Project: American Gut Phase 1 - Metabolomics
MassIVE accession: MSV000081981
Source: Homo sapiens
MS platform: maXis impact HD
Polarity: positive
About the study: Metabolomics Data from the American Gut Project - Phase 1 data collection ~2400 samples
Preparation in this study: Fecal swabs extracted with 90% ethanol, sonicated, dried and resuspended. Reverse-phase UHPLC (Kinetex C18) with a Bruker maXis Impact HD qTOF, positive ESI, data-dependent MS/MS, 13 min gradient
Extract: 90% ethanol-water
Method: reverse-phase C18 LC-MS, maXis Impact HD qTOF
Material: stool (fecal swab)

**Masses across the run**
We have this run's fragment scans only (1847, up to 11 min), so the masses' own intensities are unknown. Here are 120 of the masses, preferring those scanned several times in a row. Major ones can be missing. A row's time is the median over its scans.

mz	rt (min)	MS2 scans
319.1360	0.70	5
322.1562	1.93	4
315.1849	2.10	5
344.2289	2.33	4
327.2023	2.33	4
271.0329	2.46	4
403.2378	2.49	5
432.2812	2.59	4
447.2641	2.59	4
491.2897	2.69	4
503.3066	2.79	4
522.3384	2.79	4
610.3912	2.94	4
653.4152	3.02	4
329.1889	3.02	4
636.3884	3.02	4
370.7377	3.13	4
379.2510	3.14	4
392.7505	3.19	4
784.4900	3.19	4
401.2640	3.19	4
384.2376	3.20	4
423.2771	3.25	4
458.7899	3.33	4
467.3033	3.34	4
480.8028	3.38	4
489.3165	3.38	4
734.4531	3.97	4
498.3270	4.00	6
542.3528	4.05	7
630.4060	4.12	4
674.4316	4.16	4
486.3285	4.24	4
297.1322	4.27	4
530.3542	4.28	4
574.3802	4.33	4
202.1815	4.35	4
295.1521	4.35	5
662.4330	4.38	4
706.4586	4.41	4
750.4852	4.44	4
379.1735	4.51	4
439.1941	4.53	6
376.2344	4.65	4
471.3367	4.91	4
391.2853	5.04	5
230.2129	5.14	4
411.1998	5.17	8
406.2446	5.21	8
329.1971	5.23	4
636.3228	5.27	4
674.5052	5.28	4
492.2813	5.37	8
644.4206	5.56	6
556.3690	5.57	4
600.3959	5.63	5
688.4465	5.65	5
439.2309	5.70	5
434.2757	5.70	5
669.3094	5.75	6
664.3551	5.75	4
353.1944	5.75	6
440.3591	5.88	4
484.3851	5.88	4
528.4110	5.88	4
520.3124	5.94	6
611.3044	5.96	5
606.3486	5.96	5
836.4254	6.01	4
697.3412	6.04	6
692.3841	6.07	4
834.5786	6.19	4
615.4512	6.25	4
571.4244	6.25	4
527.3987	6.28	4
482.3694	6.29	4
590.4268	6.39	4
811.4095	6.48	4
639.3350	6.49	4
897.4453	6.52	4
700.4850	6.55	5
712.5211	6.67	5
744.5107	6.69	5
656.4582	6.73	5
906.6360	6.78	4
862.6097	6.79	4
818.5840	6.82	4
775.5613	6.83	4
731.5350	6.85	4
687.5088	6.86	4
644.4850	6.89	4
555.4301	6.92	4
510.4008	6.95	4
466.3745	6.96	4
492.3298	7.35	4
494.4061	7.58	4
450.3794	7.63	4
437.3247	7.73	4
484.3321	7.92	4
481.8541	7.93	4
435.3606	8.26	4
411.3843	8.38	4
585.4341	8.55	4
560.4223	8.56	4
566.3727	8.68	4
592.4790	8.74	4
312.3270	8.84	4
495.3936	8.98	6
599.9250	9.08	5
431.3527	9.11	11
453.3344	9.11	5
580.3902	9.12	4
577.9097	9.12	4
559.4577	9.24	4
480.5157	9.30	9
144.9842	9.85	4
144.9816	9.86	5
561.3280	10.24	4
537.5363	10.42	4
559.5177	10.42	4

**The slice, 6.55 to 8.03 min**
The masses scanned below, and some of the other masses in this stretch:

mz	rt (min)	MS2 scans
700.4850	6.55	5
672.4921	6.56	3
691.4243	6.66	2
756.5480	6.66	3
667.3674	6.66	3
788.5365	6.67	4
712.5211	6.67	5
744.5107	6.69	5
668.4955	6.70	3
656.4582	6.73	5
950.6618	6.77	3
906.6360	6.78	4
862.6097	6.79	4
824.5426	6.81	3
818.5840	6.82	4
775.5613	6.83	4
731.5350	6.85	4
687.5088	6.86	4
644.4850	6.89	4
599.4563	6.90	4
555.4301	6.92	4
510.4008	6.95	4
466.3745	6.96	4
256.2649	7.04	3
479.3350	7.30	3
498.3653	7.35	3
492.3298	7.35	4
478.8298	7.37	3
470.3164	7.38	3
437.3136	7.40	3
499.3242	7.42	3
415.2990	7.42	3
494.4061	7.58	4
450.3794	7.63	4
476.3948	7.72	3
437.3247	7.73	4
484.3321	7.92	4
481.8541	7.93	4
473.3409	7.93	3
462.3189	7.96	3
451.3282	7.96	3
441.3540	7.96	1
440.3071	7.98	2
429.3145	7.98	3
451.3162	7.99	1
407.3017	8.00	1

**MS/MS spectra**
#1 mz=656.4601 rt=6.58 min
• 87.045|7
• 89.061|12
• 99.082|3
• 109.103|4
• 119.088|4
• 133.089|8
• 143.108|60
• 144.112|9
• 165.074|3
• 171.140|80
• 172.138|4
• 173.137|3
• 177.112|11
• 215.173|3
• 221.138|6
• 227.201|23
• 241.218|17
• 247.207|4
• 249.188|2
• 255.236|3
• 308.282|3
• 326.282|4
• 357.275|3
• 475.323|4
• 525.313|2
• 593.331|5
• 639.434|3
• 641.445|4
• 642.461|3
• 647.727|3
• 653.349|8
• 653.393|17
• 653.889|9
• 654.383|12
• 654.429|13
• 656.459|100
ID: Ion formula probably C32H66NO12+. A better scan would help confirm this.

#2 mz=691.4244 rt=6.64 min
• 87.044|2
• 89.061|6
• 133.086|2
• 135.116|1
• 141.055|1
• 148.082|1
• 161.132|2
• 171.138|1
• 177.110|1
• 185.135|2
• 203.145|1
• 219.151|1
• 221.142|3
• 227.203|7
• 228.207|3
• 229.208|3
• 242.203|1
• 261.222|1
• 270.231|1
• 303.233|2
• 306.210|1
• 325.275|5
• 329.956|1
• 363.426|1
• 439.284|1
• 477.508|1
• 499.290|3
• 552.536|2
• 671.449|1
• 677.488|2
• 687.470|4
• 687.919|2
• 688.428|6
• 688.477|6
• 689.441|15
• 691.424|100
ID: Ion formula probably C33H64NaO13+. This ion alone may not settle the call.

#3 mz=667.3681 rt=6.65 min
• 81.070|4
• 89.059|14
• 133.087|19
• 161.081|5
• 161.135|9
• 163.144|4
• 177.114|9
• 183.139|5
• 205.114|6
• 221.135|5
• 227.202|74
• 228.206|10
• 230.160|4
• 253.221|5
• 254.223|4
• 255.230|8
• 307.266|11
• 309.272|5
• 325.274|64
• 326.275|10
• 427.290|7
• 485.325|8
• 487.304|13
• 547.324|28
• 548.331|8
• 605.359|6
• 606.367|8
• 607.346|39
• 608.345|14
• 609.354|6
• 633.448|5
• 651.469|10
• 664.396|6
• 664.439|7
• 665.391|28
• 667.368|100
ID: Precursor loses C2H4O2 to 607.346, C6H12O6 to 487.304. Fragments with one fitting formula: 89.059 C4H9O2+, 81.070 C6H9+.

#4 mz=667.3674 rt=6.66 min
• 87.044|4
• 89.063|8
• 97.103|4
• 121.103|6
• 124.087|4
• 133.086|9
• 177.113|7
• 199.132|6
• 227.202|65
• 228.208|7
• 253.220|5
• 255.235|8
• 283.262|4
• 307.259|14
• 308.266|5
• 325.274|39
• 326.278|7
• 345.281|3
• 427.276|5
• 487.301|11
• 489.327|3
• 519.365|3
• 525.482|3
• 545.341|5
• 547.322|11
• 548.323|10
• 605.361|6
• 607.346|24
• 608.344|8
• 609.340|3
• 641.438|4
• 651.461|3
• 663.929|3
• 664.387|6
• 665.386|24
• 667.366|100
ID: Precursor loses C2H4O2 to 607.346, C6H12O6 to 487.301. Fragments with one fitting formula: 87.044 C4H7O2+.

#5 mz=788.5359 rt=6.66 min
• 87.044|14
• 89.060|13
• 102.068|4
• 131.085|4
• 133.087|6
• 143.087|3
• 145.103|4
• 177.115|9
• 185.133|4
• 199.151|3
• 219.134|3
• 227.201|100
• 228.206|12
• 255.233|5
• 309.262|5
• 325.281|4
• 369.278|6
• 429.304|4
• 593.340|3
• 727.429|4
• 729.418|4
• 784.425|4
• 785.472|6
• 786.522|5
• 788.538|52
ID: Tentatively CCCCCCCCCCCC(=O)OCCOCCOCCOCCOCCOCCOCCOCCOCCOCCOCCOCCOC(C)=O or a related isomer (C38H74O15, [M+NH4]+). (p = 0.67).
Assigned peaks: 788.538 precursor | 369.278 C25H37O2+ | 227.201 C14H27O2+ | 131.085 C10H11+ | 89.060 C4H9O2+ | 87.044 C4H7O2+

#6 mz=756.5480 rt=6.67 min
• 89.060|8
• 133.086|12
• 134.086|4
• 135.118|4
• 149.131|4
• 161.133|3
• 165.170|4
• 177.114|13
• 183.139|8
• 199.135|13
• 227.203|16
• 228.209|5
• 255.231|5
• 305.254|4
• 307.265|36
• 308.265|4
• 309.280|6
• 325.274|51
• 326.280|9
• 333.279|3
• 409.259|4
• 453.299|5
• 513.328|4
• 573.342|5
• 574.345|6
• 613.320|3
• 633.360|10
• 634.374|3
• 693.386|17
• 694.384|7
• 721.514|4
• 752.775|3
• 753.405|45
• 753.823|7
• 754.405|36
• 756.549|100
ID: Ion formula probably C38H78NO13+.

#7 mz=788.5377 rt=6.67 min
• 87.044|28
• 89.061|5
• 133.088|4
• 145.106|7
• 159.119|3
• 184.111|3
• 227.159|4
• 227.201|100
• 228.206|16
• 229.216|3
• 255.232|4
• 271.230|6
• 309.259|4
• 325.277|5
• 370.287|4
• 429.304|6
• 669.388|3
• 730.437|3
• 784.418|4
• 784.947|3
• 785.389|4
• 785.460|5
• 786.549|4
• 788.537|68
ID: Tentatively CCCCCCCCCCCC(=O)OCCOCCOCCOCCOCCOCCOCCOCCOCCOCCOCCOCCOC(C)=O or a related isomer (C38H74O15, [M+NH4]+). (p = 0.66). Class: Fatty Acyls.
Assigned peaks: 788.537 precursor | 309.259 C23H33+ | 227.201 C14H27O2+ | 87.044 C4H7O2+

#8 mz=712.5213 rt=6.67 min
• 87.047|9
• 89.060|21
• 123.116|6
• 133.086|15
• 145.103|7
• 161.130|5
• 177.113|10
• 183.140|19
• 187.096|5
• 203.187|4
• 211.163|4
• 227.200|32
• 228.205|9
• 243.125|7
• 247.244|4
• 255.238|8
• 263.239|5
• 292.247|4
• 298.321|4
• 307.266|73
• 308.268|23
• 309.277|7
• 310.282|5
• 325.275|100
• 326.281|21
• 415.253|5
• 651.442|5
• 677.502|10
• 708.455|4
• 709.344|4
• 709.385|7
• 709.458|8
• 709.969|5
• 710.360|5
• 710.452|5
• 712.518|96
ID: Fragments with one fitting formula: 123.116 C9H15+, 89.060 C4H9O2+.

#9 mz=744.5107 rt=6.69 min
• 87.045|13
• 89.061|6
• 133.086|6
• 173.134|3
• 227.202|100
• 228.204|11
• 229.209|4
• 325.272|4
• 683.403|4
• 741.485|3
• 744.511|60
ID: The ion is C36H74NO14+. A better scan would help confirm this.

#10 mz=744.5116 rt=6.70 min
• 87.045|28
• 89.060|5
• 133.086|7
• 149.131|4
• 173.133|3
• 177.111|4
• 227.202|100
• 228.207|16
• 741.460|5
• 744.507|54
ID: Tentatively CCCCCCCCCCCC(=O)OCCOCCOCCOCCOCCOCCOCCOCCOCCOCCOCCOC(C)=O or a related isomer (C36H70O14, [M+NH4]+). (p = 0.54).
Assigned peaks: 744.507 precursor | 227.202 C14H27O2+ | 89.060 C4H9O2+

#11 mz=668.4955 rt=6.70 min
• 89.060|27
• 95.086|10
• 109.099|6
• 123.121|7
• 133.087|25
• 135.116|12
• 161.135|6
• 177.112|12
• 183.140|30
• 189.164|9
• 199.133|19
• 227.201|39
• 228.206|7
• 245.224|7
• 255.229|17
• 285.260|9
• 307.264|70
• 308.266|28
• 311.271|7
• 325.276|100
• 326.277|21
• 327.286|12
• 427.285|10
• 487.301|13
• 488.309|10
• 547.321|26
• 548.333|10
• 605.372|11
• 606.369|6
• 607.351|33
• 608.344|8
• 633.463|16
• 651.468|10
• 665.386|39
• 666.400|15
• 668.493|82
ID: Precursor loses NH3 to 651.468. Fragments with one fitting formula: 135.116 C10H15+, 95.086 C7H11+, 89.060 C4H9O2+.

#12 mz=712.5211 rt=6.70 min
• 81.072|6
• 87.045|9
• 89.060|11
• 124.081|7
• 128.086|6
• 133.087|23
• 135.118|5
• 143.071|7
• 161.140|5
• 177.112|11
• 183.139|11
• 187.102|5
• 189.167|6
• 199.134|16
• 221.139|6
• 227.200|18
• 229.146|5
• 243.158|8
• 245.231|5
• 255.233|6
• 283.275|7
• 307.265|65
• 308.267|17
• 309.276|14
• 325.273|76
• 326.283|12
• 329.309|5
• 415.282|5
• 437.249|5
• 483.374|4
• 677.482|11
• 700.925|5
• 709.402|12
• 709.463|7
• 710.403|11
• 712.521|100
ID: Precursor loses H2O + NH3 to 677.482. Fragments with one fitting formula: 161.140 C6H17N4O+, 135.118 C10H15+, 89.060 C4H9O2+.

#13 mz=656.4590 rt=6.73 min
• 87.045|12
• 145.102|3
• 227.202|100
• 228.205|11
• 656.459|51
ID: The ion is C32H66NO12+. A better scan would help confirm this.

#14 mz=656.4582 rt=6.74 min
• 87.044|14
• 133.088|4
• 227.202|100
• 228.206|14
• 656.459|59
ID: The ion is C32H66NO12+. A better scan would help confirm this.

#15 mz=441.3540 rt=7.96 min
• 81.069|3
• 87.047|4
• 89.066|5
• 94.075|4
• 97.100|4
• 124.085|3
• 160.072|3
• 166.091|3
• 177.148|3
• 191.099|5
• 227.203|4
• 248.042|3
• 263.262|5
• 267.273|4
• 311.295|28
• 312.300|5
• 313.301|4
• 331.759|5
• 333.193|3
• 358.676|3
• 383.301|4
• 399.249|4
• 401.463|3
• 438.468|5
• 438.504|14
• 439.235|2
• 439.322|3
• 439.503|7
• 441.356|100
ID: Ion formula probably C24H50NaO5+. This ion alone may not settle the call.

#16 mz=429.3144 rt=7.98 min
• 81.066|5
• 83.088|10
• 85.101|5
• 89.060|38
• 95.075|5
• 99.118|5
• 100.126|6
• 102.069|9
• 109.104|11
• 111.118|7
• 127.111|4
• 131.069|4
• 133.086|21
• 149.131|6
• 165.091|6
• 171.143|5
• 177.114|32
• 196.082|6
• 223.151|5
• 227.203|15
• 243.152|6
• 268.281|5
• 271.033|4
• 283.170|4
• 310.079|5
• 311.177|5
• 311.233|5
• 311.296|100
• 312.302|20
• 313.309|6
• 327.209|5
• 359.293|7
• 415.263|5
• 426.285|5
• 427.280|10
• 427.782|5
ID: Fragments with one fitting formula: 89.060 C4H9O2+.

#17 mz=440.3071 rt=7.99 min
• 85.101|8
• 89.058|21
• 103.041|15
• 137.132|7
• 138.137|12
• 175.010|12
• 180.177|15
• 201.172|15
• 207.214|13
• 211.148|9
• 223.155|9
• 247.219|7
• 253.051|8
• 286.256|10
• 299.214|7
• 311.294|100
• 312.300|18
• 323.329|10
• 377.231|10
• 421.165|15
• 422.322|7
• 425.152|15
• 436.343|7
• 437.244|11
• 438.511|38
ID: Fragments with one fitting formula: 137.132 C10H17+, 85.101 C6H13+.

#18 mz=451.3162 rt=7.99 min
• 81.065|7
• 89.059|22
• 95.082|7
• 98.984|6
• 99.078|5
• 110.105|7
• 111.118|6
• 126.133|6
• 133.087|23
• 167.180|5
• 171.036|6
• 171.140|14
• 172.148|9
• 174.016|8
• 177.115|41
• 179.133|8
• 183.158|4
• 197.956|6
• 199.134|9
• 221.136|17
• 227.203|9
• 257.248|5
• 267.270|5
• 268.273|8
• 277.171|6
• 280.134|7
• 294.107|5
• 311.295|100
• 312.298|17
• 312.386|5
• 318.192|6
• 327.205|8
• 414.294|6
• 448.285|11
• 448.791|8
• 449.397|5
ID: Fragments with one fitting formula: 89.059 C4H9O2+.

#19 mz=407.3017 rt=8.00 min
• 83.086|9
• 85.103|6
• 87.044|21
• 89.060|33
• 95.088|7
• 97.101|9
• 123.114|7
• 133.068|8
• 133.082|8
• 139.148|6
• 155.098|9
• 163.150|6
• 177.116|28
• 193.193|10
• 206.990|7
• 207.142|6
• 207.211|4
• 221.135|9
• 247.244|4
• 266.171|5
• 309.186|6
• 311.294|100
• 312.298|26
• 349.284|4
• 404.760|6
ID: Ion C21H43O7+, likely [M+H]+ of C21H42O7; structure open. A better scan would help confirm this. (p = 0.70).
Assigned peaks: 311.294 C20H39O2+ (CH4O5 lost) | 207.211 C15H27+ | 139.148 C10H19+ | 97.101 C7H13+ | 89.060 C4H9O2+ | 87.044 C4H7O2+ | 83.086 C6H11+

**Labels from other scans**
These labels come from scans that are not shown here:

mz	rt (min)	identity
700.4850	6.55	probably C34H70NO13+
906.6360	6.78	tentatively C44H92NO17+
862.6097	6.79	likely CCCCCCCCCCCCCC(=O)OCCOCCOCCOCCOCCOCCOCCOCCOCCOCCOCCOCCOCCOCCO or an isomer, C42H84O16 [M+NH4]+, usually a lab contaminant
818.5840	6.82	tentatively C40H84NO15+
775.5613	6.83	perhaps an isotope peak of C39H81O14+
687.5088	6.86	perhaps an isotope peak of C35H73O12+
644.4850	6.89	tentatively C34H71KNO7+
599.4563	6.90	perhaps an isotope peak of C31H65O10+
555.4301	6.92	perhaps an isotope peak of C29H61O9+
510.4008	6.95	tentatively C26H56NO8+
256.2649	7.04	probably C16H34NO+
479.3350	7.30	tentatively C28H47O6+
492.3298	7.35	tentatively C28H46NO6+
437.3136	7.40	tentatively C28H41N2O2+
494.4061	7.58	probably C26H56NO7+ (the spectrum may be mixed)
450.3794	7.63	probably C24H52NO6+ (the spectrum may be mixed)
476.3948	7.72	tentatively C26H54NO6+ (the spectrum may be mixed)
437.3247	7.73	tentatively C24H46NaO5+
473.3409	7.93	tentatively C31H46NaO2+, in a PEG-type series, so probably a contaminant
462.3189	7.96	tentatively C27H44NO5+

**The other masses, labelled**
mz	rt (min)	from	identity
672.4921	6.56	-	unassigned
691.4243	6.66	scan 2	tentatively C33H64NaO13+
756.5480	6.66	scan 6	tentatively C38H78NO13+
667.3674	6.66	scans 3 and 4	unassigned
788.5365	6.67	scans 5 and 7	tentatively CCCCCCCCCCCC(=O)OCCOCCOCCOCCOCCOCCOCCOCCOCCOCCOCCOCCOC(C)=O or an isomer, C38H74O15 [M+NH4]+, usually a lab contaminant
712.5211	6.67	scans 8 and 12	unassigned
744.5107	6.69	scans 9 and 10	tentatively CCCCCCCCCCCC(=O)OCCOCCOCCOCCOCCOCCOCCOCCOCCOCCOCCOC(C)=O or an isomer, C36H70O14 [M+NH4]+, usually a lab contaminant
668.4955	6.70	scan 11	unassigned
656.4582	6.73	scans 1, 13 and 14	tentatively C32H66NO12+
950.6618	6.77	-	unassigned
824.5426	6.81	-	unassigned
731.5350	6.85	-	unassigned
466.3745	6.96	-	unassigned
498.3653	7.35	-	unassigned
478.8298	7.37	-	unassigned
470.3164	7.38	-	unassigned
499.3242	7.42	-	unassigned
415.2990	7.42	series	likely an ethoxylated polymer, one of a series 44.026 Da apart in neutral mass
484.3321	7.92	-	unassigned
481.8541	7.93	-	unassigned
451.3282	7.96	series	likely an ethoxylated polymer, one of a series 44.026 Da apart in neutral mass
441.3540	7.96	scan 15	tentatively C24H50NaO5+
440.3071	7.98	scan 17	unassigned
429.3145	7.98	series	likely an ethoxylated polymer, one of a series 44.026 Da apart in neutral mass
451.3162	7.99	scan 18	unassigned
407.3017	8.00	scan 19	probably C21H42O7 [M+H]+, in a PEG-type series, so probably a contaminant